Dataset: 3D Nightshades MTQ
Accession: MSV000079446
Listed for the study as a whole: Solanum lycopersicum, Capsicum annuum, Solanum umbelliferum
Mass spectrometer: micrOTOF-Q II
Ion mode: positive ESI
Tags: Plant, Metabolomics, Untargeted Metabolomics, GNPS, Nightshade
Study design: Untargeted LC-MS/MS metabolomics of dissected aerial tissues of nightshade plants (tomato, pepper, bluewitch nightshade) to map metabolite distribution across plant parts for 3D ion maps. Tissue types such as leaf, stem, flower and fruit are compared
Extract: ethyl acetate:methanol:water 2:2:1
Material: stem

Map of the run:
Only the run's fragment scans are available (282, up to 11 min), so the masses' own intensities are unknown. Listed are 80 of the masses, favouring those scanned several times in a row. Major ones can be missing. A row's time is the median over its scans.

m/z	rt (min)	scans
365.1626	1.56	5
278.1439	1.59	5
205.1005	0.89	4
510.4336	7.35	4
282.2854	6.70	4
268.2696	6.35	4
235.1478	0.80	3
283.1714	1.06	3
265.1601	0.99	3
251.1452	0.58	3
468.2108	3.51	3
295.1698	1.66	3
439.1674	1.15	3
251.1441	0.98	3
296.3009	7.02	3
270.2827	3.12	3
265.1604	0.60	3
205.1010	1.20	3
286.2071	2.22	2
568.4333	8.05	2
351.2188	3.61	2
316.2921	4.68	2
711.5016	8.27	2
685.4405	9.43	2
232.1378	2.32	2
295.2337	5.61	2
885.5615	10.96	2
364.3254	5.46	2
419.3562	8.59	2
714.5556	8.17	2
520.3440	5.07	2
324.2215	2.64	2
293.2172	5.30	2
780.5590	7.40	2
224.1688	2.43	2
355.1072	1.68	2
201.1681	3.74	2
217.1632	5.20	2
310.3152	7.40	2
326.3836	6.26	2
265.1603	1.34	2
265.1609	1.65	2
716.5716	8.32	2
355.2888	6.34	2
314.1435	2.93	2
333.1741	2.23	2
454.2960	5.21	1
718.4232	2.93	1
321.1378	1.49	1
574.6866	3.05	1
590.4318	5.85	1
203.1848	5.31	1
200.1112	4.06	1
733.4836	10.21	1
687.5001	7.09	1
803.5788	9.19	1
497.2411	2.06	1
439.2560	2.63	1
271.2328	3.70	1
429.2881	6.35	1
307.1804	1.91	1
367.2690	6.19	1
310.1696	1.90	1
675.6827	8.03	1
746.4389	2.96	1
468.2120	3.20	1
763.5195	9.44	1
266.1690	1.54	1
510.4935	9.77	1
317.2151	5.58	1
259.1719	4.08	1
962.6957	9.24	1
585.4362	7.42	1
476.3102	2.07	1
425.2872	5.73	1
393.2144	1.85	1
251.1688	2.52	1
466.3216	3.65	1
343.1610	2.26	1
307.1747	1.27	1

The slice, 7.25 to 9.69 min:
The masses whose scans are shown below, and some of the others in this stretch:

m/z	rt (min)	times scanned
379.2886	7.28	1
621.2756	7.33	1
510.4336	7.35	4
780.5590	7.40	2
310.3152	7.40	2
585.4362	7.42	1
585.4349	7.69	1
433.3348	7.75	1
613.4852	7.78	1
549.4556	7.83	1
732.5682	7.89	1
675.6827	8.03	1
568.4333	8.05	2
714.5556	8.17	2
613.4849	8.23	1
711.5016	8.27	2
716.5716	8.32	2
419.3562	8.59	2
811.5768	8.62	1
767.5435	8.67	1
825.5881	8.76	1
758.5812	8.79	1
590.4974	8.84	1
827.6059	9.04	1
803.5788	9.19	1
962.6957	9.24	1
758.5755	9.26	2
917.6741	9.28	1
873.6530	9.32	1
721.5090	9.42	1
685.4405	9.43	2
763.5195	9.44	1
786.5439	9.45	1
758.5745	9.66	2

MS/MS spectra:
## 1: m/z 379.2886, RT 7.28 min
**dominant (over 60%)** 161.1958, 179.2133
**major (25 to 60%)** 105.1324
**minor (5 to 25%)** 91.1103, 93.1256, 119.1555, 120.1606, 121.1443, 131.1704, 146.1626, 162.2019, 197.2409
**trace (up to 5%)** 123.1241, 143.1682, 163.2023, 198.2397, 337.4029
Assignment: Best ion formula, uncertain: C23H39O4+. This scan alone may not settle the call. Much of the strong signal is not assigned to this ion.

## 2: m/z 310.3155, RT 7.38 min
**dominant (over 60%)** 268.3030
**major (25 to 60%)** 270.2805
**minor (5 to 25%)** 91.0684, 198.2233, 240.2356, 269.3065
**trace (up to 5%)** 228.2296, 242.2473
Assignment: Best ion formula, uncertain: C20H40NO+. (p = 0.78).
Fragment ions:
198.2233 C13H28N+
228.2296 C14H30NO+ loss of C6H10
242.2473 C15H32NO+ loss of C5H8
268.3030 C18H38N+ loss of C2H2O
270.2805 C17H36NO+ loss of C3H4

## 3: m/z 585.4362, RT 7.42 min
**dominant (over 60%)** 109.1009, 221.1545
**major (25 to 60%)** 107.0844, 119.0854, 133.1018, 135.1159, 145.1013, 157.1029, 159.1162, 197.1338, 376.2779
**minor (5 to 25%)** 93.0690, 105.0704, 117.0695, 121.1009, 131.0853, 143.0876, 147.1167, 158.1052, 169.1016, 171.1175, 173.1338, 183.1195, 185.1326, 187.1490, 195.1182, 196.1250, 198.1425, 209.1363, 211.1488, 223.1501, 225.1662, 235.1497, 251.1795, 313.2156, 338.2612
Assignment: Likely formula C40H56O3 ([M+H]+, ion C40H57O3+). (p = 0.73). Class: Prenol lipids. This scan alone may not settle the call.
Fragment ions:
93.0690 C7H9+
105.0704 C8H9+
107.0844 C8H11+
109.1009 C8H13+
117.0695 C9H9+
119.0854 C9H11+
121.1009 C9H13+
131.0853 C10H11+
133.1018 C10H13+
135.1159 C10H15+
145.1013 C11H13+
147.1167 C11H15+
157.1029 C12H13+
159.1162 C12H15+
169.1016 C13H13+
171.1175 C13H15+
173.1338 C13H17+
185.1326 C14H17+
187.1490 C14H19+
195.1182 C15H15+
197.1338 C15H17+
211.1488 C16H19+
221.1545 C14H21O2+
223.1501 C17H19+
225.1662 C17H21+
235.1497 C18H19+
251.1795 C19H23+
313.2156 C21H29O2+
Candidates for C40H56O3 [M+H]+, with the chance of each:
Antheraxanthin, CC(C=CC=C(C)C=CC1=C(C)CC(O)CC1(C)C)=CC=CC=C(C)C=CC=C(C)C=CC12OC1(C)CC(O)CC2(C)C, p=0.19
capsanthin, CC(C=CC=C(C)C=CC(=O)C1(C)CC(O)CC1(C)C)=CC=CC=C(C)C=CC=C(C)C=CC1=C(C)CC(O)CC1(C)C, p=0.17
CC(=O)CCCC(C)(C)C(=O)C=CC(C)=CC=CC(C)=CC=CC=C(C)C=CC=C(C)C=CC12OC1(C)CCCC2(C)C, p=0.03
other, p=0.61

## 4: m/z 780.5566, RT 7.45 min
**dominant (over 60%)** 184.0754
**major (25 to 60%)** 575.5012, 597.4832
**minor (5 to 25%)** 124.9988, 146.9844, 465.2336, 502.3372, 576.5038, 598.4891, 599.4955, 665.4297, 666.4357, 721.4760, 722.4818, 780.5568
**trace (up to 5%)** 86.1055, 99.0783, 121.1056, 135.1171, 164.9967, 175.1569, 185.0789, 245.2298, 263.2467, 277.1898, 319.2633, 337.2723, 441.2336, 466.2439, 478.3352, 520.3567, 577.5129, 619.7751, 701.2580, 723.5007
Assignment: Best ion formula, uncertain: C42H80NNaO8P+. (p = 0.62). Class: Glycerophospholipids.
Fragment ions:
146.9844 C4H4O4P+
721.4760 C39H71NaO8P+ loss of C3H9N
780.5568 precursor

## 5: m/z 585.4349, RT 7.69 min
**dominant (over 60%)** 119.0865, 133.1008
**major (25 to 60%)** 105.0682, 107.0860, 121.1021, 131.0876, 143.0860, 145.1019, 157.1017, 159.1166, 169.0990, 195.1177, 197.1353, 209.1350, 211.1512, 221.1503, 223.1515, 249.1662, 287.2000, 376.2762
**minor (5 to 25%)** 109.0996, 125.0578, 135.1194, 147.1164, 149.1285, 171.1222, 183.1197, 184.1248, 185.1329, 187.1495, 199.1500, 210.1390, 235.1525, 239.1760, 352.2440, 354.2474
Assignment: Best ion formula, uncertain: C40H57O3+. (p = 0.84). Class: Prenol lipids.
Fragment ions:
105.0682 C8H9+
107.0860 C8H11+
109.0996 C8H13+
119.0865 C9H11+
121.1021 C9H13+
133.1008 C10H13+
143.0860 C11H11+
145.1019 C11H13+
147.1164 C11H15+
157.1017 C12H13+
159.1166 C12H15+
185.1329 C14H17+
187.1495 C14H19+
195.1177 C15H15+
199.1500 C15H19+
209.1350 C16H17+
249.1662 C19H21+
287.2000 C19H27O2+
Candidates for C40H56O3 [M+H]+, with the chance of each:
Antheraxanthin, CC(C=CC=C(C)C=CC1=C(C)CC(O)CC1(C)C)=CC=CC=C(C)C=CC=C(C)C=CC12OC1(C)CC(O)CC2(C)C, p=0.15
Lutein 5,6-epoxide, CC(C=CC=C(C)C=CC1C(C)=CC(O)CC1(C)C)=CC=CC=C(C)C=CC=C(C)C=CC12OC1(C)CC(O)CC2(C)C, p=0.06
other, p=0.79

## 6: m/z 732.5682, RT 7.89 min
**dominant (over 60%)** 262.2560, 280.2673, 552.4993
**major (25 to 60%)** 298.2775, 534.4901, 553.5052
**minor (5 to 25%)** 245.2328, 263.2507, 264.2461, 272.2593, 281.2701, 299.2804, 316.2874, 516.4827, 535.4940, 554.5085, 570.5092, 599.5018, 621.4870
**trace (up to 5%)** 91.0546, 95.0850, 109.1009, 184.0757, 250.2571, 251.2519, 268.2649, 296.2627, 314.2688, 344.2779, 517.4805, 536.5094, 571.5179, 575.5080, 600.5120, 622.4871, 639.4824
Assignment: Likely formula C40H77NO10 ([M+H]+, ion C40H78NO10+). (p = 0.96). Class: Sphingolipids.
Fragment ions:
91.0546 C7H7+
95.0850 C7H11+
184.0757 C12H10NO+
262.2560 C18H32N+
268.2649 C17H34NO+
272.2593 C16H34NO2+
298.2775 C18H36NO2+
314.2688 C18H36NO3+
316.2874 C18H38NO3+
534.4901 C34H64NO3+
552.4993 C34H66NO4+
570.5092 C34H68NO5+
599.5018 C39H67O4+
621.4870 C34H69O9+

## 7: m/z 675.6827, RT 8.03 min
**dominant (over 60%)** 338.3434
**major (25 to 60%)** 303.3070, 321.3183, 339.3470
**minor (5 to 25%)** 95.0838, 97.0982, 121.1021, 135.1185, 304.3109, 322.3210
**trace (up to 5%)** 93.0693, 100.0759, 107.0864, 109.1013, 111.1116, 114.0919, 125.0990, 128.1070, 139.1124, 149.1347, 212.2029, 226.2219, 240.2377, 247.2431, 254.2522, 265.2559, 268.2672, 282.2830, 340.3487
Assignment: Composition C44H87N2O2+; not identified further. (p = 1.00). Class: Fatty Acyls.
Fragment ions:
95.0838 C7H11+
100.0759 C5H10NO+
114.0919 C6H12NO+
121.1021 C9H13+
135.1185 C10H15+
303.3070 C22H39+
321.3183 C22H41O+
338.3434 C22H44NO+

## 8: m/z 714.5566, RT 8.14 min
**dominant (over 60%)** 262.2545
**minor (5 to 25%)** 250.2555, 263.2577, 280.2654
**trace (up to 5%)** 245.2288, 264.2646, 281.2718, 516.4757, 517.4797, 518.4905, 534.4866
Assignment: A weak lead: HexCer 34:2;O3, C40H75NO9, [M+H]+. (p = 0.52).
Fragment ions:
250.2555 C17H32N+
262.2545 C18H32N+
280.2654 C18H34NO+
516.4757 C34H62NO2+

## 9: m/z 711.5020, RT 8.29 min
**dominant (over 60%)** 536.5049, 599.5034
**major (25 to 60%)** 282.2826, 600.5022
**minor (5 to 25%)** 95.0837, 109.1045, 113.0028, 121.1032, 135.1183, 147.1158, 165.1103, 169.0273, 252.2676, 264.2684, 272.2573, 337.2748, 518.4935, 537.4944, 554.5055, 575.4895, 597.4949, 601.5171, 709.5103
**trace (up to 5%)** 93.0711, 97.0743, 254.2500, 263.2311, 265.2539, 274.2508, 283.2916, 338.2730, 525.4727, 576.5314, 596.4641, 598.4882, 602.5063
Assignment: Tentatively CCCCCC=CCC=CCCCCCCCC(=O)OCC(COP(=O)(O)OC)OC(=O)CCCCCCCC=CCC=CCCCCC or a related isomer (C40H71O8P, [M+H]+). (p = 0.58). Class: Glycerophospholipids. This scan alone may not settle the call.
Fragment ions:
95.0837 C7H11+
135.1183 C10H15+
147.1158 C11H15+
165.1103 C7H17O4+
337.2748 C21H37O3+
525.4727 C36H61O2+
537.4944 C34H65O4+
599.5034 C39H67O4+

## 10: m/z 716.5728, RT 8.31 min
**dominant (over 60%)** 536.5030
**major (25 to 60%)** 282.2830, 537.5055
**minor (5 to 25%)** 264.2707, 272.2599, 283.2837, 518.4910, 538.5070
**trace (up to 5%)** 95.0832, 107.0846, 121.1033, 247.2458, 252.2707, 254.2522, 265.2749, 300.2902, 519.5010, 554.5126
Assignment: Likely formula C40H77NO9 ([M+H]+, ion C40H78NO9+). (p = 0.98). Class: Sphingolipids.
Fragment ions:
264.2707 C18H34N+
272.2599 C16H34NO2+
518.4910 C34H64NO2+
536.5030 C34H66NO3+

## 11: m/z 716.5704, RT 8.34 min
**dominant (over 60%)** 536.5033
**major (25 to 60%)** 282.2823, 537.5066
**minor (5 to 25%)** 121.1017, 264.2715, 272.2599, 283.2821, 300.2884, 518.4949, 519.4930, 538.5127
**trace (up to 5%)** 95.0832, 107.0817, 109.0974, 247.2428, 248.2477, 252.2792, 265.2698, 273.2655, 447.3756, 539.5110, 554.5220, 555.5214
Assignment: Likely formula C40H77NO9 ([M+H]+, ion C40H78NO9+). (p = 0.97). Class: Sphingolipids.
Fragment ions:
121.1017 C9H13+
264.2715 C18H34N+
272.2599 C16H34NO2+
282.2823 C18H36NO+
300.2884 C18H38NO2+
518.4949 C34H64NO2+
519.4930 C38H63+
536.5033 C34H66NO3+

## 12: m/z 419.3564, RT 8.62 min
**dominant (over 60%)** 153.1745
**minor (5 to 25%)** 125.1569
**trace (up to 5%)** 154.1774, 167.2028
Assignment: Best ion formula, uncertain: C27H47O3+. This scan alone may not settle the call. Much of the strong signal is not assigned to this ion.

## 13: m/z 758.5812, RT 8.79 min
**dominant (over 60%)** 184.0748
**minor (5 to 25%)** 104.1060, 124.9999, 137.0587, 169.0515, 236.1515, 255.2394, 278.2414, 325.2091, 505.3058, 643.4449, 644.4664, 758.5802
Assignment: Likely formula C41H77N2O7P ([M+NH4]+, ion C41H81N3O7P+). (p = 0.73).
Fragment ions:
104.1060 C5H14NO+
137.0587 C8H9O2+
278.2414 C13H32N3O3+
505.3058 C24H46N2O7P+
643.4449 C34H64N2O7P+
644.4664 C35H67NO7P+
758.5802 precursor

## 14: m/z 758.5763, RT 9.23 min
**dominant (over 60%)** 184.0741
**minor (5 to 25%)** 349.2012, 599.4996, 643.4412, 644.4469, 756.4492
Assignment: Best ion formula, uncertain: C42H81NO8P+. (p = 0.66).
Fragment ions:
349.2012 C20H29O5+
643.4412 C35H64O8P+

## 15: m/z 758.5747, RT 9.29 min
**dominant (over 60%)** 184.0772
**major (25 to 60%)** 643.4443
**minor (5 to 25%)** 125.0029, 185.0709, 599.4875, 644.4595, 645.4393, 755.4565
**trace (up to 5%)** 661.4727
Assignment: Likely formula C42H80NO8P ([M+H]+, ion C42H81NO8P+). (p = 0.84). Class: Glycerophospholipids.
Fragment ions:
184.0772 C12H10NO+
644.4595 C35H67NO7P+
661.4727 C36H70O8P+ loss of C6H11N

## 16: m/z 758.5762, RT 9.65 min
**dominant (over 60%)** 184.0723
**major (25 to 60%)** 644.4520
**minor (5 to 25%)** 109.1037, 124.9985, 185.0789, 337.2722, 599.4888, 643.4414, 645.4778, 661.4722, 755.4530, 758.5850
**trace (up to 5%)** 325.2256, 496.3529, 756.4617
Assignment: Likely formula C42H80NO8P ([M+H]+, ion C42H81NO8P+). (p = 0.88). Class: Glycerophospholipids.
Fragment ions:
124.9985 C2H6O4P+
184.0723 C5H15NO4P+
185.0789 C9H13O4+
337.2722 C21H37O3+
496.3529 C28H51NO4P+

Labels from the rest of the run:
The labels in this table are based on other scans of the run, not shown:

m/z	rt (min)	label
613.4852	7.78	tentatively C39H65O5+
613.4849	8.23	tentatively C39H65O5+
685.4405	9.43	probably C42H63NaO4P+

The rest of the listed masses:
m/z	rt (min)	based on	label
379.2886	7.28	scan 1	tentatively C23H39O4+ (the spectrum may be mixed)
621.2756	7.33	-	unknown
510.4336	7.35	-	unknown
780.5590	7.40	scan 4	tentatively C42H80NNaO8P+
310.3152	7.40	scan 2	tentatively C20H40NO+
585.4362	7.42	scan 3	probably C40H56O3 [M+H]+
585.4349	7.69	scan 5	tentatively C40H57O3+
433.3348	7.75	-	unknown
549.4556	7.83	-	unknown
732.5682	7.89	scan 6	probably C40H77NO10 [M+H]+
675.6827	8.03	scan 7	C44H87N2O2+
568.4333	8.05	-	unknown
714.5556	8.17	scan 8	tentatively HexCer 34:2;O3, C40H75NO9 [M+H]+
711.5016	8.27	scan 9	tentatively CCCCCC=CCC=CCCCCCCCC(=O)OCC(COP(=O)(O)OC)OC(=O)CCCCCCCC=CCC=CCCCCC or an isomer, C40H71O8P [M+H]+
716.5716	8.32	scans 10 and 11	probably C40H77NO9 [M+H]+
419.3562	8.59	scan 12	tentatively C27H47O3+ (the spectrum may be mixed)
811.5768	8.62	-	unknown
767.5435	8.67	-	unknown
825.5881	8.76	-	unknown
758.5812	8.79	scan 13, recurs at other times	probably C41H77N2O7P [M+NH4]+ (perhaps background, or a peak's tail)
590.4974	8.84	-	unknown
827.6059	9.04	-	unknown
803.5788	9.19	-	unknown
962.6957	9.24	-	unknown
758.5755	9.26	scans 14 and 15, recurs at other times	probably C42H80NO8P [M+H]+ (perhaps background, or a peak's tail)
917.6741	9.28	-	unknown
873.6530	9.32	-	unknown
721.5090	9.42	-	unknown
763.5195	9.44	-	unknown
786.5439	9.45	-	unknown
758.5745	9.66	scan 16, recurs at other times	probably C42H80NO8P [M+H]+ (perhaps background, or a peak's tail)